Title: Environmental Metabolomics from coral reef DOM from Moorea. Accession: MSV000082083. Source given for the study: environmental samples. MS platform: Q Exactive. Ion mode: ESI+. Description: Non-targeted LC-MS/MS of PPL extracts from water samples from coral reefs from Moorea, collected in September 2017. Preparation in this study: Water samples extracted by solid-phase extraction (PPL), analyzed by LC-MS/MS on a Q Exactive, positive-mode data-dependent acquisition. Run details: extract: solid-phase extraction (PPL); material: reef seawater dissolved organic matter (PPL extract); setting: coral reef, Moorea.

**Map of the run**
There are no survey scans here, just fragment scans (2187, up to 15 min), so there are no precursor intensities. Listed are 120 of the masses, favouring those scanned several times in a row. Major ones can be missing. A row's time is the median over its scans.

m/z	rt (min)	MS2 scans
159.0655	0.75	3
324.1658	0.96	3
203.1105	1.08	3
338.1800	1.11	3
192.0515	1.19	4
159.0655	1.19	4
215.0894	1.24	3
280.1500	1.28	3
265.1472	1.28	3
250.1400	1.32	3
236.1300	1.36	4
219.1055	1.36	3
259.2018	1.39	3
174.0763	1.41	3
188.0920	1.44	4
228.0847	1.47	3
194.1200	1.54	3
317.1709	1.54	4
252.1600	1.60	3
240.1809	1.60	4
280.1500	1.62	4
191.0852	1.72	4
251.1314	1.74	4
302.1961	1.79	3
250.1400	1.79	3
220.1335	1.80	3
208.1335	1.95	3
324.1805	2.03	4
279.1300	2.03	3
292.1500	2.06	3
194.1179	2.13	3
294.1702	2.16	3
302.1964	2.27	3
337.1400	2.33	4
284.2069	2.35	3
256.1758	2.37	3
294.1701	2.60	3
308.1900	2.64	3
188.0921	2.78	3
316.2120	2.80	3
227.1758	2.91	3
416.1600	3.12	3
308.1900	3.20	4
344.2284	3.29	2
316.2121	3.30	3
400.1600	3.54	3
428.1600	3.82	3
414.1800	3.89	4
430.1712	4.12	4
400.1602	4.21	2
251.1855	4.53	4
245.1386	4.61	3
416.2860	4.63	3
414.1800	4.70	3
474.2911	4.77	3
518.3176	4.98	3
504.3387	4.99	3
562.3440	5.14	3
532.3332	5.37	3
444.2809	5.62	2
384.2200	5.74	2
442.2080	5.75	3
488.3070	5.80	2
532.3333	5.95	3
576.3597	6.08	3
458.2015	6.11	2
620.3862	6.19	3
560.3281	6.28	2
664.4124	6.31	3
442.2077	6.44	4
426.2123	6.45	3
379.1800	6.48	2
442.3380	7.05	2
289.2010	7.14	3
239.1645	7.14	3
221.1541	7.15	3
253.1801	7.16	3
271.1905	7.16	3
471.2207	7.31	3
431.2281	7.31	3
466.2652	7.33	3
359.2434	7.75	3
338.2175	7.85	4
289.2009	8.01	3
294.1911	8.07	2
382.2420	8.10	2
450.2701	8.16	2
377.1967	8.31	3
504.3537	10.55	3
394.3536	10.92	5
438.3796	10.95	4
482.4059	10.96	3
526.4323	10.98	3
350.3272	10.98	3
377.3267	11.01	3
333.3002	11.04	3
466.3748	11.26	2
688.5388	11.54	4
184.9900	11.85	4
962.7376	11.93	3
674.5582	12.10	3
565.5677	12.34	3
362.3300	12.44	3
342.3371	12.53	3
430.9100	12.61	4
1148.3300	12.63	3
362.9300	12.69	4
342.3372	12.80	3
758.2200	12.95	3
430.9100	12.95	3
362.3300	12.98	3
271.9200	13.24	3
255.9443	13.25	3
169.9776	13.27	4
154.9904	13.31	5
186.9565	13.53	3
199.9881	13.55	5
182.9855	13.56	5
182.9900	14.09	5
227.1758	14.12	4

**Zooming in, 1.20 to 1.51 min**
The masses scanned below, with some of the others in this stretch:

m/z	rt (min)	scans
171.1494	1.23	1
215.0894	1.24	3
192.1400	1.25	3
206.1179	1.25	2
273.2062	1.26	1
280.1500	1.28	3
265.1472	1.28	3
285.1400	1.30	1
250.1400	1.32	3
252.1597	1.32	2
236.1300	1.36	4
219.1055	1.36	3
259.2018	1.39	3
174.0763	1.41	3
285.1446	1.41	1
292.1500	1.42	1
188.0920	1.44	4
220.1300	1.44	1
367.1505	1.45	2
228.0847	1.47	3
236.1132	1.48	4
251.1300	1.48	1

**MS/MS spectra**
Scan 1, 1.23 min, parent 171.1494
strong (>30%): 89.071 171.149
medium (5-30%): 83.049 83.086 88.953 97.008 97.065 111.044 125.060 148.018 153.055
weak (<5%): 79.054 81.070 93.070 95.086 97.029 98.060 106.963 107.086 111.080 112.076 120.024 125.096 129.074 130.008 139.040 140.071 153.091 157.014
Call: C9H19N2O+; most likely C9H18N2O as [M+H]+. No structure assigned. Confidence 0.94.
Fragment ions:
79.054: C6H7+
81.070: C6H9+ loss of C3H10N2O
83.049: C5H7O+ loss of C4H12N2
83.086: C6H11+ loss of C3H8N2O
89.071: C3H9N2O+ loss of C6H10
93.070: C7H9+
95.086: C7H11+ loss of C2H8N2O
97.065: C6H9O+ loss of C3H10N2
107.086: C8H11+
111.080: C7H11O+ loss of C2H8N2
125.096: C8H13O+ loss of CH6N2
171.149: C9H19N2O+ precursor

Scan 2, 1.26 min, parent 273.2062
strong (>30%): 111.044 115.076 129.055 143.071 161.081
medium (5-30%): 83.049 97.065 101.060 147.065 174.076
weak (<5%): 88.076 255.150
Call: C15H29O4+; most likely C15H28O4 as [M+H]+. No structure assigned. Confidence 0.99. Class: Fatty Acyls.
Fragment ions:
83.049: C5H7O+
97.065: C6H9O+
101.060: C5H9O2+
111.044: C6H7O2+
115.076: C6H11O2+
129.055: C6H9O3+
143.071: C7H11O3+
147.065: C6H11O4+
161.081: C7H13O4+

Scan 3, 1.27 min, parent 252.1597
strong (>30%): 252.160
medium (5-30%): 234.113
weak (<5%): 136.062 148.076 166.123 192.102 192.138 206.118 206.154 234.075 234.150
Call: Best ion formula, uncertain: C14H22NO3+.

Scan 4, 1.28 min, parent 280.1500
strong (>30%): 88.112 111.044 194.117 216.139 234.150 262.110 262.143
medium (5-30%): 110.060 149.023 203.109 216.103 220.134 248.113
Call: Low-mass fragments fit 110.060 C6H8NO+, 88.112 C5H14N+. No formula scored well. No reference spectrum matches.

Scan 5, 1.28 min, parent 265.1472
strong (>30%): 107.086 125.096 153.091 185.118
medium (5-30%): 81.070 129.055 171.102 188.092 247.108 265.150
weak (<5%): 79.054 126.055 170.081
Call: Formula candidates: C12H25O4S+ 0.88. The first would be C12H24O4S as [M+H]+. If C12H25O4S+: peaks explained: 185.118 C10H17O3+, 171.102 C9H15O3+, 153.091 C9H13O2+, 129.055 C6H9O3+, 125.096 C8H13O+, 107.086 C8H11+, 81.070 C6H9+. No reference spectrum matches.

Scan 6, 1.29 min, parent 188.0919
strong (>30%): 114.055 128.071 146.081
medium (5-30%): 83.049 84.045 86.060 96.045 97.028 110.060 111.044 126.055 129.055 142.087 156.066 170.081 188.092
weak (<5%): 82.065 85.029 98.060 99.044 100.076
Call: The ion is C8H14NO4+. Confidence 1.00.
Fragment ions:
83.049: C5H7O+
84.045: C4H6NO+
86.060: C4H8NO+
96.045: C5H6NO+ loss of C3H8O3
97.028: C5H5O2+ loss of C3H9NO2
98.060: C5H8NO+ loss of C3H6O3
100.076: C5H10NO+ loss of C3H4O3
110.060: C6H8NO+ loss of C2H6O3
111.044: C6H7O2+ loss of C2H7NO2
114.055: C5H8NO2+ loss of C3H6O2
126.055: C6H8NO2+ loss of C2H6O2
128.071: C6H10NO2+ loss of C2H4O2
129.055: C6H9O3+ loss of C2H5NO
142.087: C7H12NO2+ loss of CH2O2
146.081: C6H12NO3+ loss of C2H2O
156.066: C7H10NO3+ loss of CH4O
170.081: C8H12NO3+ loss of H2O
188.092: C8H14NO4+ precursor

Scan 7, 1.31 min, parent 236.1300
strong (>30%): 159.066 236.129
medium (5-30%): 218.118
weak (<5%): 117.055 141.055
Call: Best ion formula, uncertain: C13H18NO3+.

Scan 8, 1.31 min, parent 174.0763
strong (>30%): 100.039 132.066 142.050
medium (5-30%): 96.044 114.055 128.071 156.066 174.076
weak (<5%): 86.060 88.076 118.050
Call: C7H12NO4+; most likely C7H11NO4 as [M+H]+. No structure assigned. Confidence 0.91.
Fragment ions:
86.060: C4H8NO+ loss of C3H4O3
96.044: C5H6NO+ loss of C2H6O3
100.039: C4H6NO2+ loss of C3H6O2
114.055: C5H8NO2+ loss of C2H4O2
128.071: C6H10NO2+ loss of CH2O2
132.066: C5H10NO3+ loss of C2H2O
142.050: C6H8NO3+ loss of CH4O
156.066: C7H10NO3+ loss of H2O
174.076: C7H12NO4+ precursor

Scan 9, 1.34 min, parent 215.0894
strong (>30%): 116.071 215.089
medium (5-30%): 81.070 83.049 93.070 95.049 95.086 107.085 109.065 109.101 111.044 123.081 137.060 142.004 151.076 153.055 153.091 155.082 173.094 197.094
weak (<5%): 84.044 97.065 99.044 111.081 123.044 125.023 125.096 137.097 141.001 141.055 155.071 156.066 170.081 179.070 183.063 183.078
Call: C8H16NaO5+; most likely C8H16O5 as [M+Na]+. No structure assigned.

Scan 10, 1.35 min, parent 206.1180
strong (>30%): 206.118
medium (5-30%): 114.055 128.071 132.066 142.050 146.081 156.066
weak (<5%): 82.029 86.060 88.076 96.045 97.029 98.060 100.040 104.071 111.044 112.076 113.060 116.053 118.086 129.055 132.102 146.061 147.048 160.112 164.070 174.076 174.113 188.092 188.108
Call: Best ion formula, uncertain: C12H16NO2+.

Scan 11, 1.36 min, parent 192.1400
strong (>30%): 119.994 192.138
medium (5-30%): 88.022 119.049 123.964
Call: Best ion formula, uncertain: C12H18NO+.

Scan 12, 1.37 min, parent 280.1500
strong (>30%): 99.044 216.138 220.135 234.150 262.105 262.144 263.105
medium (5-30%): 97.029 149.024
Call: Low-mass fragments fit 99.044 C5H7O2+. No formula scored well. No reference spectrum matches.

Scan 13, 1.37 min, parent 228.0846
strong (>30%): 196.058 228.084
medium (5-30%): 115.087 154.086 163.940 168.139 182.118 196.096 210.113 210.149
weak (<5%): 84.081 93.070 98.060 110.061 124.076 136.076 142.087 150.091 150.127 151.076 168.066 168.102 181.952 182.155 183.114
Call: C8H15NNaO5+; most likely C8H15NO5 as [M+Na]+. No structure assigned. Confidence 0.79.
Fragment ions:
154.086: C8H12NO2+
196.058: C7H11NNaO4+ loss of CH4O
228.084: C8H15NNaO5+ precursor

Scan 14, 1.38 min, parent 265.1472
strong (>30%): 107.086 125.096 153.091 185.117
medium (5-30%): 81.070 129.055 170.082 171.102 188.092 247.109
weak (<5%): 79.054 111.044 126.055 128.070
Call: Formula candidates: C12H25O4S+ 0.89. The first would be C12H24O4S as [M+H]+. If C12H25O4S+: fragment formulas: 185.117 C10H17O3+, 171.102 C9H15O3+, 153.091 C9H13O2+, 129.055 C6H9O3+, 125.096 C8H13O+, 107.086 C8H11+, 81.070 C6H9+. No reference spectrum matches.

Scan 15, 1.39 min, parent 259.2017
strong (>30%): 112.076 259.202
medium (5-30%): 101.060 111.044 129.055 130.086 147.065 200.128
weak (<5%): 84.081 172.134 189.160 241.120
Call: Best ion formula, uncertain: C13H27N2O3+. Confidence 0.84.
Fragment ions:
101.060: C5H9O2+
111.044: C6H7O2+
112.076: C6H10NO+
129.055: C6H9O3+
130.086: C6H12NO2+
172.134: C9H18NO2+ loss of C4H9NO
200.128: C10H18NO3+ loss of C3H9N
259.202: C13H27N2O3+ precursor

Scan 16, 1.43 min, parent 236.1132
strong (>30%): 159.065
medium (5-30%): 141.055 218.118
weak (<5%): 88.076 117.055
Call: Likely triacetin, CC(=O)OCC(COC(C)=O)OC(C)=O (C9H14O6, [M+NH4]+). Confidence 0.80.
Candidates for C9H14O6 [M+NH4]+, with the chance of each:
triacetin, CC(=O)OCC(COC(C)=O)OC(C)=O: 80%
1,1-diacetyloxypropan-2-yl acetate, CC(=O)OC(C)C(OC(C)=O)OC(C)=O: 4%
other: 16%
Fragment ions:
141.055: C7H9O3+
159.065: C7H11O4+ loss of C2H7NO2

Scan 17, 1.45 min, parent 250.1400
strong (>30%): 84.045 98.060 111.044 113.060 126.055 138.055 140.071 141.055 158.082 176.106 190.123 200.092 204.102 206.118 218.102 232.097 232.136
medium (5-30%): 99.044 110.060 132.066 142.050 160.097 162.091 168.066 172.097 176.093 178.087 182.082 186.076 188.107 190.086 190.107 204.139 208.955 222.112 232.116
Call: Low-mass fragments fit 172.097 C8H14NO3+, 160.097 C7H14NO3+, 158.082 C7H12NO3+, 142.050 C6H8NO3+, 141.055 C7H9O3+, 140.071 C7H10NO2+, 132.066 C5H10NO3+, 126.055 C6H8NO2+, 113.060 C6H9O2+, 111.044 C6H7O2+, 110.060 C6H8NO+, 99.044 C5H7O2+, 98.060 C5H8NO+, 84.045 C4H6NO+. Often a marker: 84.045 (glutamate or glutamine fragment); isomers are possible. No formula scored well. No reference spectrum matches.

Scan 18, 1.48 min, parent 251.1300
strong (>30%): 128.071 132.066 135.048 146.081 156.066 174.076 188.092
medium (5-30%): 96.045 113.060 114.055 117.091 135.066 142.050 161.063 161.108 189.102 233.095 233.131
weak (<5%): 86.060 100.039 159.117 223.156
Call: Low-mass fragments fit 161.108 C10H13N2+, 117.091 C6H13O2+, 113.060 C6H9O2+. No formula scored well. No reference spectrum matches.

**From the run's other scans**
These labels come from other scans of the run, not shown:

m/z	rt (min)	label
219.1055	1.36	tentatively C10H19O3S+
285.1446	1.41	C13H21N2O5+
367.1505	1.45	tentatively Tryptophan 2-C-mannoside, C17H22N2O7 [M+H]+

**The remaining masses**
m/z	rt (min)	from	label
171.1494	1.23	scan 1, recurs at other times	probably C9H18N2O [M+H]+ (perhaps background, or a peak's tail)
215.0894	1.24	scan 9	probably C8H16O5 [M+Na]+
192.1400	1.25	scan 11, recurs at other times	tentatively C12H18NO+ (perhaps background, or a peak's tail)
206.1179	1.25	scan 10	tentatively C12H16NO2+
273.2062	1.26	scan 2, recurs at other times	probably C15H28O4 [M+H]+ (perhaps background, or a peak's tail)
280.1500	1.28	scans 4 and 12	unknown
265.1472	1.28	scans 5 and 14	unknown
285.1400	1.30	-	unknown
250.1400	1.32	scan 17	unknown
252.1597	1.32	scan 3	tentatively C14H22NO3+
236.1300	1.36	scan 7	tentatively C13H18NO3+
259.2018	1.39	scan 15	tentatively C13H27N2O3+
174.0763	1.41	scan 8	probably C7H11NO4 [M+H]+
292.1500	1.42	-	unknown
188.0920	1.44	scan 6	C8H14NO4+
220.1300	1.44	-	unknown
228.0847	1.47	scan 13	probably C8H15NO5 [M+Na]+
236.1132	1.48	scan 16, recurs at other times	likely triacetin, C9H14O6 [M+NH4]+ (perhaps background, or a peak's tail)
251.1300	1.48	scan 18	unknown